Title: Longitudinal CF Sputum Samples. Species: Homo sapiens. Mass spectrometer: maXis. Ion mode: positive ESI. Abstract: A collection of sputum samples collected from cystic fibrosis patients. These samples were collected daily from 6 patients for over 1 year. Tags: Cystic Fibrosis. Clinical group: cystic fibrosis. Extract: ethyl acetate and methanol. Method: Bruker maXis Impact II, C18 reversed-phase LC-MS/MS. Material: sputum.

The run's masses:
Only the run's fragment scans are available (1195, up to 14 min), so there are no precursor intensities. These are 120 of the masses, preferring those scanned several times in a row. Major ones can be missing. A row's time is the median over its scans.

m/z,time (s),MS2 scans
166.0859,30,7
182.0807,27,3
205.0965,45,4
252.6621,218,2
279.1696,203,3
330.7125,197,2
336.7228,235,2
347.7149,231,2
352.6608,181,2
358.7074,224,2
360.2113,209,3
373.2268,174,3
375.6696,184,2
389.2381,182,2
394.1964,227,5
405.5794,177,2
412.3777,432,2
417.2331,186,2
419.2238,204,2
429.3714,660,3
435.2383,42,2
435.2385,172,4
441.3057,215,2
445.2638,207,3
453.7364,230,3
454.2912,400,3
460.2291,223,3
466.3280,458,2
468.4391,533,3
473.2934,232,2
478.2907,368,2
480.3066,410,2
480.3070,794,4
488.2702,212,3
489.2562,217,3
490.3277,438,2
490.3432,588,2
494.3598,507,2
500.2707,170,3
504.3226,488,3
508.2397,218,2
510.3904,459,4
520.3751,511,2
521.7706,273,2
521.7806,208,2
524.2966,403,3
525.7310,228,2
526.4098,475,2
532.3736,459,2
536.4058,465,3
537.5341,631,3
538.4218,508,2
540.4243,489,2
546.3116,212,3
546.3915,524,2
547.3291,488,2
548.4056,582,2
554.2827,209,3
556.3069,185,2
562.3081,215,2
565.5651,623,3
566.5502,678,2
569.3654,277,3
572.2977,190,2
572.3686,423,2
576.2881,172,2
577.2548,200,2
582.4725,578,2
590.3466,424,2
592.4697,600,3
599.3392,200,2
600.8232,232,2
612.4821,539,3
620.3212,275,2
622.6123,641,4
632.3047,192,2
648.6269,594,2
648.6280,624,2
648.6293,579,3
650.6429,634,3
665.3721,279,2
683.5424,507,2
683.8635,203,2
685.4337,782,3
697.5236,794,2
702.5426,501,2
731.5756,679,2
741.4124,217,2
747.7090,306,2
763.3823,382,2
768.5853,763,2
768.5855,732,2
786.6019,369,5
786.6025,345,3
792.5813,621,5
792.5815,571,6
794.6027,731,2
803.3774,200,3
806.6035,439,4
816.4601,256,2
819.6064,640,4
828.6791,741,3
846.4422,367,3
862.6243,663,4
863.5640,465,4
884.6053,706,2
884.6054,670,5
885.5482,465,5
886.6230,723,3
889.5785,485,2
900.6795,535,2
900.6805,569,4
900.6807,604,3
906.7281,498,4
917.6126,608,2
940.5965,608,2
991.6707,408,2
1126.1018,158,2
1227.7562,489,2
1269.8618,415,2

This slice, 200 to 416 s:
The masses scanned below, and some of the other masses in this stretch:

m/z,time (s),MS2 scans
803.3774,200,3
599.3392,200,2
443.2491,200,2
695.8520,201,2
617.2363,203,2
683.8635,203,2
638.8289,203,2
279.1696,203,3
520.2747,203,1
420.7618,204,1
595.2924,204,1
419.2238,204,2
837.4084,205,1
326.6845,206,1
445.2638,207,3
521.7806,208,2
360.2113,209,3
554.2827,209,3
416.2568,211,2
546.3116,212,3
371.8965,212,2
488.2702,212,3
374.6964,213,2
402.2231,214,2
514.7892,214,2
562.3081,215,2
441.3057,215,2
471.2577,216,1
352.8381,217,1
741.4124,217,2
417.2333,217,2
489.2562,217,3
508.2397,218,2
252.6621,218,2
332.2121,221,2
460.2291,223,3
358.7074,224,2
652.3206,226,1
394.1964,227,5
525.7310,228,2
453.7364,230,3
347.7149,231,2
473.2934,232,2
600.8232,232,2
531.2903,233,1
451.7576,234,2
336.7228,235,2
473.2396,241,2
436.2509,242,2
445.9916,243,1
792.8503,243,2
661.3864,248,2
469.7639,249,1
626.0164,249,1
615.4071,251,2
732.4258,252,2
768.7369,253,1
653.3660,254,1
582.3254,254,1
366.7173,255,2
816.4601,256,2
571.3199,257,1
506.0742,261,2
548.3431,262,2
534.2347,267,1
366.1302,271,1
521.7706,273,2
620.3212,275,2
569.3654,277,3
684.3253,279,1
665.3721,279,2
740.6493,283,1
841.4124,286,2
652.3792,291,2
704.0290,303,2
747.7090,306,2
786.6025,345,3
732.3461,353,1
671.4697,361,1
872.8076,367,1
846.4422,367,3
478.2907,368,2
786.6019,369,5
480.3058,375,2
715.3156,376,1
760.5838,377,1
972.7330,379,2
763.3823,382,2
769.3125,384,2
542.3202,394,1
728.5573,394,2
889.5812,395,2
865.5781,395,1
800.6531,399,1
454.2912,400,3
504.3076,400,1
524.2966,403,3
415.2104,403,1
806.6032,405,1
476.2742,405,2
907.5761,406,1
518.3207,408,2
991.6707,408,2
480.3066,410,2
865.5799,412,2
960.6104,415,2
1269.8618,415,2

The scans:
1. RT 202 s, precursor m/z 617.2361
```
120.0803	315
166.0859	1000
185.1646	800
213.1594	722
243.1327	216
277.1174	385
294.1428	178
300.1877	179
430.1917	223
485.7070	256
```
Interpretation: Small ions: 120.0803 C8H10N+. Commonly read as 120.0803 (phenylalanine immonium), though other structures fit. Tentative formulas, best first: C27H41N2O12S+, score 0.08. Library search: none.

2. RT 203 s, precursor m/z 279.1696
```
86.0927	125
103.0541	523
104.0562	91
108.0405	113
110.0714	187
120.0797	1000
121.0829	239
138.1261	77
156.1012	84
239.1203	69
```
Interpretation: Tentatively Phenylalanylisoleucine, CCC(C)C(NC(=O)C(N)Cc1ccccc1)C(=O)O or a related isomer (C15H22N2O3, [M+H]+). (p = 0.62).
Peak assignments:
- 156.1012 C8H14NO2+
- 120.0797 C8H10N+
- 103.0541 C8H7+
Candidates for C15H22N2O3 [M+H]+, with the chance of each:
- 0.10 Phenylalanylisoleucine, CCC(C)C(NC(=O)C(N)Cc1ccccc1)C(=O)O
- 0.09 H-Phe-Leu-OH, CC(C)CC(NC(=O)C(N)Cc1ccccc1)C(=O)O
- 0.81 none of these

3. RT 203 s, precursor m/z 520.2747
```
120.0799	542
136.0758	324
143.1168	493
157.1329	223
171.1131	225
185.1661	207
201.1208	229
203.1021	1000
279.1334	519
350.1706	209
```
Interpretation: Best ion formula, uncertain: C25H38N5O7+. A better scan would help confirm this. (p = 0.69).
Peak assignments:
- 350.1706 C17H24N3O5+
- 279.1334 C14H19N2O4+
- 203.1021 C8H15N2O4+
- 171.1131 C8H15N2O2+
- 157.1329 C8H17N2O+
- 143.1168 C7H15N2O+
- 136.0758 C8H10NO+
- 120.0799 C8H10N+

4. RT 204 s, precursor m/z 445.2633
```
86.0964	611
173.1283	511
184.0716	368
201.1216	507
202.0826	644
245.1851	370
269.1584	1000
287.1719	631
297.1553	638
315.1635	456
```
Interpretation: Small ions: 86.0964 C5H12N+. Formula: undetermined. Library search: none.

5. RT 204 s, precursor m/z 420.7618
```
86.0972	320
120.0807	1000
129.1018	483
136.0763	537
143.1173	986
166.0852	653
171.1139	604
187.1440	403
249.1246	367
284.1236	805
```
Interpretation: Small ions: 129.1018 C6H13N2O+, 120.0807 C8H10N+. Commonly read as 120.0807 (phenylalanine immonium), though other structures fit. Formula: undetermined. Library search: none.

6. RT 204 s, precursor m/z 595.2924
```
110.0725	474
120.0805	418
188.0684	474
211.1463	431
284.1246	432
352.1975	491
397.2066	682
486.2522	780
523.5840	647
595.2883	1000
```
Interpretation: Small ions: 120.0805 C8H10N+. Commonly read as 120.0805 (phenylalanine immonium), though other structures fit. Formula: undetermined. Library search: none.

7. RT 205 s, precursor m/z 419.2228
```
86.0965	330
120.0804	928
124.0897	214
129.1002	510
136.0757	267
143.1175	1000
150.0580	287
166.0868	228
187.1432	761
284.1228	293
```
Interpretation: Small ions: 143.1175 C7H15N2O+, 136.0757 C8H10NO+, 120.0804 C8H10N+, 86.0965 C5H12N+. Commonly read as 136.0757 (tyrosine immonium), 120.0804 (phenylalanine immonium), 86.0965 (leucine or isoleucine immonium), though other structures fit. Formula: undetermined. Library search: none.

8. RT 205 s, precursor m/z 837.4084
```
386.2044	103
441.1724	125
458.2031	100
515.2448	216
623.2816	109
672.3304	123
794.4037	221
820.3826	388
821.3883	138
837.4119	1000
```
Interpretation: Precursor loses NH3 to 820.3826, HNCO to 794.4037. Formula: undetermined. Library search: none.

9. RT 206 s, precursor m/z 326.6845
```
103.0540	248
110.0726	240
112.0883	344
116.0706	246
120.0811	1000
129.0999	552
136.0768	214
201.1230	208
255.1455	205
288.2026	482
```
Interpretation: Small ions: 120.0811 C8H10N+, 116.0706 C5H10NO2+, 103.0540 C8H7+. Commonly read as 120.0811 (phenylalanine immonium), though other structures fit. Formula: undetermined. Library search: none.

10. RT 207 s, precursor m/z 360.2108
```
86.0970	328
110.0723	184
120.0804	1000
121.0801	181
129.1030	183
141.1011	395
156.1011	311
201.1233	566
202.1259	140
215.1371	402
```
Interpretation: C16H30N3O6+; most likely C16H29N3O6 as [M+H]+. No structure assigned. A better scan would help confirm this. (p = 0.74).
Peak assignments:
- 201.1233 C9H17N2O3+
- 156.1011 C8H14NO2+
- 141.1011 C7H13N2O+
- 120.0804 C8H10N+
- 86.0970 C5H12N+

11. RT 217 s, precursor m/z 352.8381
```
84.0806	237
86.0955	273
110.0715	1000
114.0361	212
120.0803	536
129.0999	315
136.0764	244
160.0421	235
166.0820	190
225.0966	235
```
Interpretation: Small ions: 120.0803 C8H10N+, 86.0955 C5H12N+, 84.0806 C5H10N+. Commonly read as 120.0803 (phenylalanine immonium), 86.0955 (leucine or isoleucine immonium), 84.0806 (lysine or pipecolate immonium), though other structures fit. Formula: undetermined. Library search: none.

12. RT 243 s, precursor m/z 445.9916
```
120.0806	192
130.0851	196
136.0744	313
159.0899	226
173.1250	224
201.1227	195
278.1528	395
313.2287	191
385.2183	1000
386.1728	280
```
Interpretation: Small ions: 120.0806 C8H10N+. Commonly read as 120.0806 (phenylalanine immonium), though other structures fit. Formula: undetermined. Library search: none.

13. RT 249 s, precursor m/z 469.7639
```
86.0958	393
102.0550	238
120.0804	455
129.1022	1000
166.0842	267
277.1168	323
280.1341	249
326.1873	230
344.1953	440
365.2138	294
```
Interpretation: Small ions: 129.1022 C6H13N2O+, 120.0804 C8H10N+, 102.0550 C4H8NO2+, 86.0958 C5H12N+. Commonly read as 120.0804 (phenylalanine immonium), 86.0958 (leucine or isoleucine immonium), though other structures fit. Formula: undetermined. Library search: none.

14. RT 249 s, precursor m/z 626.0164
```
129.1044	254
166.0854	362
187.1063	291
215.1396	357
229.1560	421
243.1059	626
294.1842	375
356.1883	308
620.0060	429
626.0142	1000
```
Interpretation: Formula: undetermined. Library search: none.

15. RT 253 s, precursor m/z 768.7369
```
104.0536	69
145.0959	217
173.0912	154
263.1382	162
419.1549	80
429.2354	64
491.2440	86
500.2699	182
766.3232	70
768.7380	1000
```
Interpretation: Small ions: 173.0912 C7H13N2O3+, 145.0959 C6H13N2O2+. Formula: undetermined. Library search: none.

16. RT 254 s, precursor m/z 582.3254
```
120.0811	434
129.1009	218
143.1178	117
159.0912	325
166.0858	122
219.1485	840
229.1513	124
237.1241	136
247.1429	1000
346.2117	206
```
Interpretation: Small ions: 159.0912 C10H11N2+, 143.1178 C7H15N2O+, 120.0811 C8H10N+. Commonly read as 159.0912 (tryptophan immonium), 120.0811 (phenylalanine immonium), though other structures fit. Formula: undetermined. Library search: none.

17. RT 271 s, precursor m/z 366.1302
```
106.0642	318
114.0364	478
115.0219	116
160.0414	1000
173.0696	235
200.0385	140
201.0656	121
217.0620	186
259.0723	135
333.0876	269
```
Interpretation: Small ions: 106.0642 C7H8N+. Formula: undetermined. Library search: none.

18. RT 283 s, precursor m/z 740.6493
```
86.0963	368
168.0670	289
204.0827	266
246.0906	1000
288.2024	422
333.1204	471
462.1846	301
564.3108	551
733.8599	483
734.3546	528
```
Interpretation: Small ions: 86.0963 C5H12N+. Commonly read as 86.0963 (leucine or isoleucine immonium), though other structures fit. Formula: undetermined. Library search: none.

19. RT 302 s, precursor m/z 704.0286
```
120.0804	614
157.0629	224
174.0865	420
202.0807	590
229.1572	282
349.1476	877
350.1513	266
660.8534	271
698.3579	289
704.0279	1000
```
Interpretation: Small ions: 174.0865 C6H12N3O3+, 120.0804 C8H10N+. Commonly read as 120.0804 (phenylalanine immonium), though other structures fit. Formula: undetermined. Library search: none.

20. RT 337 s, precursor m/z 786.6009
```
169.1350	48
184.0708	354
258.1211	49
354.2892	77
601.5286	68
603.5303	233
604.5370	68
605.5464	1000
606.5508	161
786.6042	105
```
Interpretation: Best ion formula, uncertain: C44H85NO8P+. A better scan would help confirm this. (p = 0.82).
Peak assignments:
- 786.6042 precursor
- 605.5464 C39H73O4+
- 603.5303 C39H71O4+
- 601.5286 C36H74O4P+

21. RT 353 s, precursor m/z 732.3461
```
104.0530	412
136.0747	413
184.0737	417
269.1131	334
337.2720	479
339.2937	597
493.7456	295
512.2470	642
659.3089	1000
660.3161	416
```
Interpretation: Tentative formulas, best first: C41H54N3O5S2+, score 0.16. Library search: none.

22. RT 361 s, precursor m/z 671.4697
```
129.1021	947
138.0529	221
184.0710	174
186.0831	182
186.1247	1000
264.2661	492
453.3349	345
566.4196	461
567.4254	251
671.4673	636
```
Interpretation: C33H63N6O8+; most likely C33H62N6O8 as [M+H]+. No structure assigned. A better scan would help confirm this. (p = 0.73).
Peak assignments:
- 671.4673 precursor
- 138.0529 C5H6N4O+•
- 129.1021 C6H13N2O+

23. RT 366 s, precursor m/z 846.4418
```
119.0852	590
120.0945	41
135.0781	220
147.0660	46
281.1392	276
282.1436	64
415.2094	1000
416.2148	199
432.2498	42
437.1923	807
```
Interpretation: Best ion formula, uncertain: C48H64NO12+. Another ion of the same compound would help confirm this. (p = 0.69).
Peak assignments:
- 437.1923 C26H29O6+
- 415.2094 C24H31O6+
- 281.1392 C18H19NO2+•
- 119.0852 C9H11+

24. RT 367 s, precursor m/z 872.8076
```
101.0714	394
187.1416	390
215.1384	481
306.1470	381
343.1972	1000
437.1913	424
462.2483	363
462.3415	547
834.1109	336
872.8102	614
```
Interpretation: Small ions: 101.0714 C4H9N2O+. Formula: undetermined. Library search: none.

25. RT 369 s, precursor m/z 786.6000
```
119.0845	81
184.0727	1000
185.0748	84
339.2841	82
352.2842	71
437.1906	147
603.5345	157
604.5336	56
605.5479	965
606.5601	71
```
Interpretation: Level 3: PC 36:2 | C44H84NO8P | [M+H]+. Only the total of carbons and double bonds is known.
Peak assignments:
- 606.5601 C42H72NO+
- 605.5479 C39H73O4+
- 603.5345 C39H71O4+
- 352.2842 C21H38NO3+
- 119.0845 C9H11+

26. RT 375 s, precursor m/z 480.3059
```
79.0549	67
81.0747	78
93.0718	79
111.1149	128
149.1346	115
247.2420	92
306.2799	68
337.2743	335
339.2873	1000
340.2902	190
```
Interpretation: Lipid: LPE 18:1 (C23H46NO7P, [M+H]+). Double-bond position and branching are not determined.
Peak assignments:
- 339.2873 C21H39O3+
- 247.2420 C18H31+
- 79.0549 C6H7+

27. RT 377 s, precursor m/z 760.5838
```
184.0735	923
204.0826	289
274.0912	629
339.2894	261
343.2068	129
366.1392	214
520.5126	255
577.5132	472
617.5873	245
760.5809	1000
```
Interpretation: Level 3: PC 34:1 | C42H82NO8P | [M+H]+.
Peak assignments:
- 760.5809 precursor
- 617.5873 C41H77O3+
- 339.2894 C21H39O3+

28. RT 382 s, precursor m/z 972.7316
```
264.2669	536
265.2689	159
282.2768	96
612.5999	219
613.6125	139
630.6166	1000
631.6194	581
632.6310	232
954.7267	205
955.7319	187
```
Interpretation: C54H102NO13+; most likely C54H101NO13 as [M+H]+. No structure assigned. (p = 0.94). Class: Sphingolipids.
Peak assignments:
- 955.7319 C54H101NO12+•
- 632.6310 C42H82NO2+
- 630.6166 C42H80NO2+
- 613.6125 C39H81O4+
- 282.2768 C18H36NO+
- 264.2669 C18H34N+

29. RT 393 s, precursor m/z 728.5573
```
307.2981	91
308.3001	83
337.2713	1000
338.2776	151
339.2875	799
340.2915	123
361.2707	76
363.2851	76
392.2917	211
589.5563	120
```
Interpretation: Probably PE O-36:3, C41H78NO7P, as [M+H]+. A better scan would help confirm this. (p = 0.88).
Peak assignments:
- 589.5563 C39H73O3+
- 361.2707 C23H37O3+
- 339.2875 C21H39O3+
- 337.2713 C21H37O3+
- 307.2981 C21H39O+

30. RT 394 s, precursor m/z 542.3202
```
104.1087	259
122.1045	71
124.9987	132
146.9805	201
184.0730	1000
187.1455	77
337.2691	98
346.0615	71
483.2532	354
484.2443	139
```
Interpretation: Best ion formula, uncertain: C26H50NNaO7P+. (p = 0.73). Class: Glycerophospholipids.
Peak assignments:
- 337.2691 C19H38NaO3+
- 146.9805 C2H5NaO4P+

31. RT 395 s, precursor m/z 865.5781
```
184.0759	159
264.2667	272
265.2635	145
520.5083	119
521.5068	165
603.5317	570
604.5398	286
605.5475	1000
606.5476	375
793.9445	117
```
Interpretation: C45H86O13P+; most likely C45H85O13P as [M+H]+. No structure assigned. (p = 0.75). Class: Glycerophospholipids.
Peak assignments:
- 605.5475 C39H73O4+
- 604.5398 C39H72O4+•
- 603.5317 C39H71O4+

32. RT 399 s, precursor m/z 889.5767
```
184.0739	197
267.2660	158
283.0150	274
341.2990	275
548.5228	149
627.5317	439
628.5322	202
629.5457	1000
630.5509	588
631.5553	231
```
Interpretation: Probably PI 38:3, C47H85O13P, as [M+H]+. (p = 0.75).
Peak assignments:
- 629.5457 C41H73O4+
- 627.5317 C41H71O4+
- 283.0150 C15H8O4P+
- 267.2660 C18H35O+

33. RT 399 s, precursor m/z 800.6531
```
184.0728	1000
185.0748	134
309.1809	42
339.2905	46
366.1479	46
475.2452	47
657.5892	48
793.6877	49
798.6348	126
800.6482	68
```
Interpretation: Lipid: PC O-38:2 (C46H90NO7P, [M+H]+).
Peak assignments:
- 800.6482 precursor
- 309.1809 C14H30O5P+

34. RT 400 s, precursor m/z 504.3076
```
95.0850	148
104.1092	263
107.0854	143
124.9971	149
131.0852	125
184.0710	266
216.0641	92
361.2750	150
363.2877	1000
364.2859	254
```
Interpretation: Composition C25H47NO7P+; not identified further. (p = 0.91). Class: Glycerophospholipids.
Peak assignments:
- 363.2877 C23H39O3+
- 216.0641 C12H10NO3+
- 131.0852 C10H11+
- 107.0854 C8H11+
- 95.0850 C7H11+

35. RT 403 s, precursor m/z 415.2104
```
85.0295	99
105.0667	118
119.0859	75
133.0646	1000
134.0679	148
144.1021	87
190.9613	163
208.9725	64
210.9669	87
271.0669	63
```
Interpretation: C24H31O6+; most likely C24H30O6 as [M+H]+. No structure assigned. (p = 0.75).
Peak assignments:
- 133.0646 C9H9O+
- 119.0859 C9H11+

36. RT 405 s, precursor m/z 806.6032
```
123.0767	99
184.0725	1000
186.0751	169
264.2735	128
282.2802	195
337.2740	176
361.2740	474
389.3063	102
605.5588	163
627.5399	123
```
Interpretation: Best ion formula, uncertain: C47H85NO7P+.
Peak assignments:
- 605.5588 C36H78O4P+
- 389.3063 C28H39N+•
- 361.2740 C23H37O3+
- 337.2740 C21H37O3+

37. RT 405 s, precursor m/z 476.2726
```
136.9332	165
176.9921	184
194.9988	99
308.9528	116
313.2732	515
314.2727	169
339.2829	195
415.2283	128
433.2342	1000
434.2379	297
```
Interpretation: Composition C21H44NNaO7P+; not identified further.

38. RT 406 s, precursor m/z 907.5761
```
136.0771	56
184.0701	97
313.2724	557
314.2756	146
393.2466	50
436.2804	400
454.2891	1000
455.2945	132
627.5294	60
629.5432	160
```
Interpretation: Composition C42H89N2O14P2+; not identified further. (p = 1.00).
Peak assignments:
- 629.5432 C36H73N2O6+
- 436.2804 C21H43NO6P+
- 313.2724 C19H37O3+

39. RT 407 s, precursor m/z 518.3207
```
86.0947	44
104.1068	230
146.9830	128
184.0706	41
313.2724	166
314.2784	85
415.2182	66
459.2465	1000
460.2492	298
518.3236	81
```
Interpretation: Lipid LPC 16:0 (C24H50NO7P, [M+Na]+); chains and positions are not fixed. (p = 0.94).
Peak assignments:
- 518.3236 precursor
- 459.2465 C21H41NaO7P+ (loss of C3H9N)
- 313.2724 C19H37O3+
- 146.9830 C4H4O4P+
- 104.1068 C5H14NO+

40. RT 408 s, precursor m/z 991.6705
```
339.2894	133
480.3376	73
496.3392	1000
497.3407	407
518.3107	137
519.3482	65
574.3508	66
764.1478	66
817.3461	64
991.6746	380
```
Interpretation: Comes out with scan 39, and together they fit one molecule, C24H50NO7P, as [M+Na]+ there and [2M+H]+ here. The ion is then C48H101N2O14P2+.
Peak assignments:
- 991.6746 precursor
- 339.2894 C21H39O3+

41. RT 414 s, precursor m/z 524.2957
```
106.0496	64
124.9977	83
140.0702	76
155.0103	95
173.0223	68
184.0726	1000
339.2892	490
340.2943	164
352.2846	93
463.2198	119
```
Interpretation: Lipid LPS 18:1 (C24H46NO9P, [M+H]+); chains and positions are not fixed. (p = 0.94).
Peak assignments:
- 352.2846 C21H38NO3+
- 339.2892 C21H39O3+
- 155.0103 C3H8O5P+
- 140.0702 C7H10NO2+
- 106.0496 C3H8NO3+

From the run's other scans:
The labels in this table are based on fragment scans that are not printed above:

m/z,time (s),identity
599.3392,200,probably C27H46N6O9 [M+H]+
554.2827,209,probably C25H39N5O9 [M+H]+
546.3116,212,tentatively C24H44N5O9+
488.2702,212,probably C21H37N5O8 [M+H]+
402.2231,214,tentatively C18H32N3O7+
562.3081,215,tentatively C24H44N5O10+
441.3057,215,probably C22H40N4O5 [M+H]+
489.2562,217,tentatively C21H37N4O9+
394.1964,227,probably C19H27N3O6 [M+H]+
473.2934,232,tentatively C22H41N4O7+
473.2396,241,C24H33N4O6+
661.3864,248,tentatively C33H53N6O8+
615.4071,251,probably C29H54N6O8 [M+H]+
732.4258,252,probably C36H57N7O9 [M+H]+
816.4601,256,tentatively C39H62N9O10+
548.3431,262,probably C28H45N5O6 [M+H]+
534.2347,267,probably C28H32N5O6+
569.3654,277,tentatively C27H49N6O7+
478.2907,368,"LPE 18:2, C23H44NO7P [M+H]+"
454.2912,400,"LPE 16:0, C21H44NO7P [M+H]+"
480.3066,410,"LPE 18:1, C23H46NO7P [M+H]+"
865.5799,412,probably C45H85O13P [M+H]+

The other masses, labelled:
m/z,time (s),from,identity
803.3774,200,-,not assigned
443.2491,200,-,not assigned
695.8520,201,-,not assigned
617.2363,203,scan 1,not assigned
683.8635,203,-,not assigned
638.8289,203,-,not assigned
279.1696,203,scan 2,"tentatively Phenylalanylisoleucine or an isomer, C15H22N2O3 [M+H]+"
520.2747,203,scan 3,tentatively C25H38N5O7+
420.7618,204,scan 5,not assigned
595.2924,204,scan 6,not assigned
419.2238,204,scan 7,not assigned
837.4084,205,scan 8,not assigned
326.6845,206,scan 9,not assigned
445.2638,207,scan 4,not assigned
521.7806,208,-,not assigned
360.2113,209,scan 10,probably C16H29N3O6 [M+H]+
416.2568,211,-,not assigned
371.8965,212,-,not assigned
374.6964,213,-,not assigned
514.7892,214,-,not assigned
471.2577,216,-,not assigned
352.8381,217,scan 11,not assigned
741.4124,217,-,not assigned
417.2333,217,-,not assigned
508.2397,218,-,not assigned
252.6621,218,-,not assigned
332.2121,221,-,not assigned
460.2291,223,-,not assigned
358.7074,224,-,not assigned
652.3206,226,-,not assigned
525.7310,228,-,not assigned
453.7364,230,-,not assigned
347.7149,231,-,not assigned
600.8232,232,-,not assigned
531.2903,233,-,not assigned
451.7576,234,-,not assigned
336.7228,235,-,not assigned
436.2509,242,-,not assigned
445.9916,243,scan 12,not assigned
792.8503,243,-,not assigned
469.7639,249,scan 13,not assigned
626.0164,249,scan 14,not assigned
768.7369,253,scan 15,not assigned
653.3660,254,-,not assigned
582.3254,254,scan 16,not assigned
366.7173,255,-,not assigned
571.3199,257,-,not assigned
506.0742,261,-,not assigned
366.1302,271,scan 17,not assigned
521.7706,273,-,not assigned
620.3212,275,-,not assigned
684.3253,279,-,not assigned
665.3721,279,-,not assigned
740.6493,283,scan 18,not assigned
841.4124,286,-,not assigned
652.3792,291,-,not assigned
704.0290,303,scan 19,not assigned
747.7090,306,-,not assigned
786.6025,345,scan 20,tentatively C44H85NO8P+
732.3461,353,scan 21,not assigned
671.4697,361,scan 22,probably C33H62N6O8 [M+H]+
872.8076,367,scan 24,not assigned
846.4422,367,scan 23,tentatively C48H64NO12+
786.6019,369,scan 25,"PC 36:2, C44H84NO8P [M+H]+"
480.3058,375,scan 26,"LPE 18:1, C23H46NO7P [M+H]+"
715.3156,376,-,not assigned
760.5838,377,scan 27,"PC 34:1, C42H82NO8P [M+H]+"
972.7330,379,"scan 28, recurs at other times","probably C54H101NO13 [M+H]+ (perhaps background, or a peak's tail)"
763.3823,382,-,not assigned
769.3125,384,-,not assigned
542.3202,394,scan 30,tentatively C26H50NNaO7P+
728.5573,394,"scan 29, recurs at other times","likely PE O-36:3, C41H78NO7P [M+H]+ (perhaps background, or a peak's tail)"
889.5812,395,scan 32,"likely PI 38:3, C47H85O13P [M+H]+"
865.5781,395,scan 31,probably C45H85O13P [M+H]+
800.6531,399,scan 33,"PC O-38:2, C46H90NO7P [M+H]+"
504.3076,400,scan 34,C25H47NO7P+
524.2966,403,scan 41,"LPS 18:1, C24H46NO9P [M+H]+"
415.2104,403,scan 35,probably C24H30O6 [M+H]+
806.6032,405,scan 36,tentatively C47H85NO7P+
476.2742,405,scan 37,probably C21H44NNaO7P+
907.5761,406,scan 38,C42H89N2O14P2+
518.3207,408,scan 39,"LPC 16:0, C24H50NO7P [M+Na]+"
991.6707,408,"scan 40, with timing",probably [2M+H]+ of the molecule that gives 518.3207 (LPC 16:0)
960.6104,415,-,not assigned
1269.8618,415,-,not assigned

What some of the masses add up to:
- At 408 s, 2 masses probably come from one molecule, LPC 16:0 (C24H50NO7P): 518.3207 [M+Na]+ and 991.6707 [2M+H]+.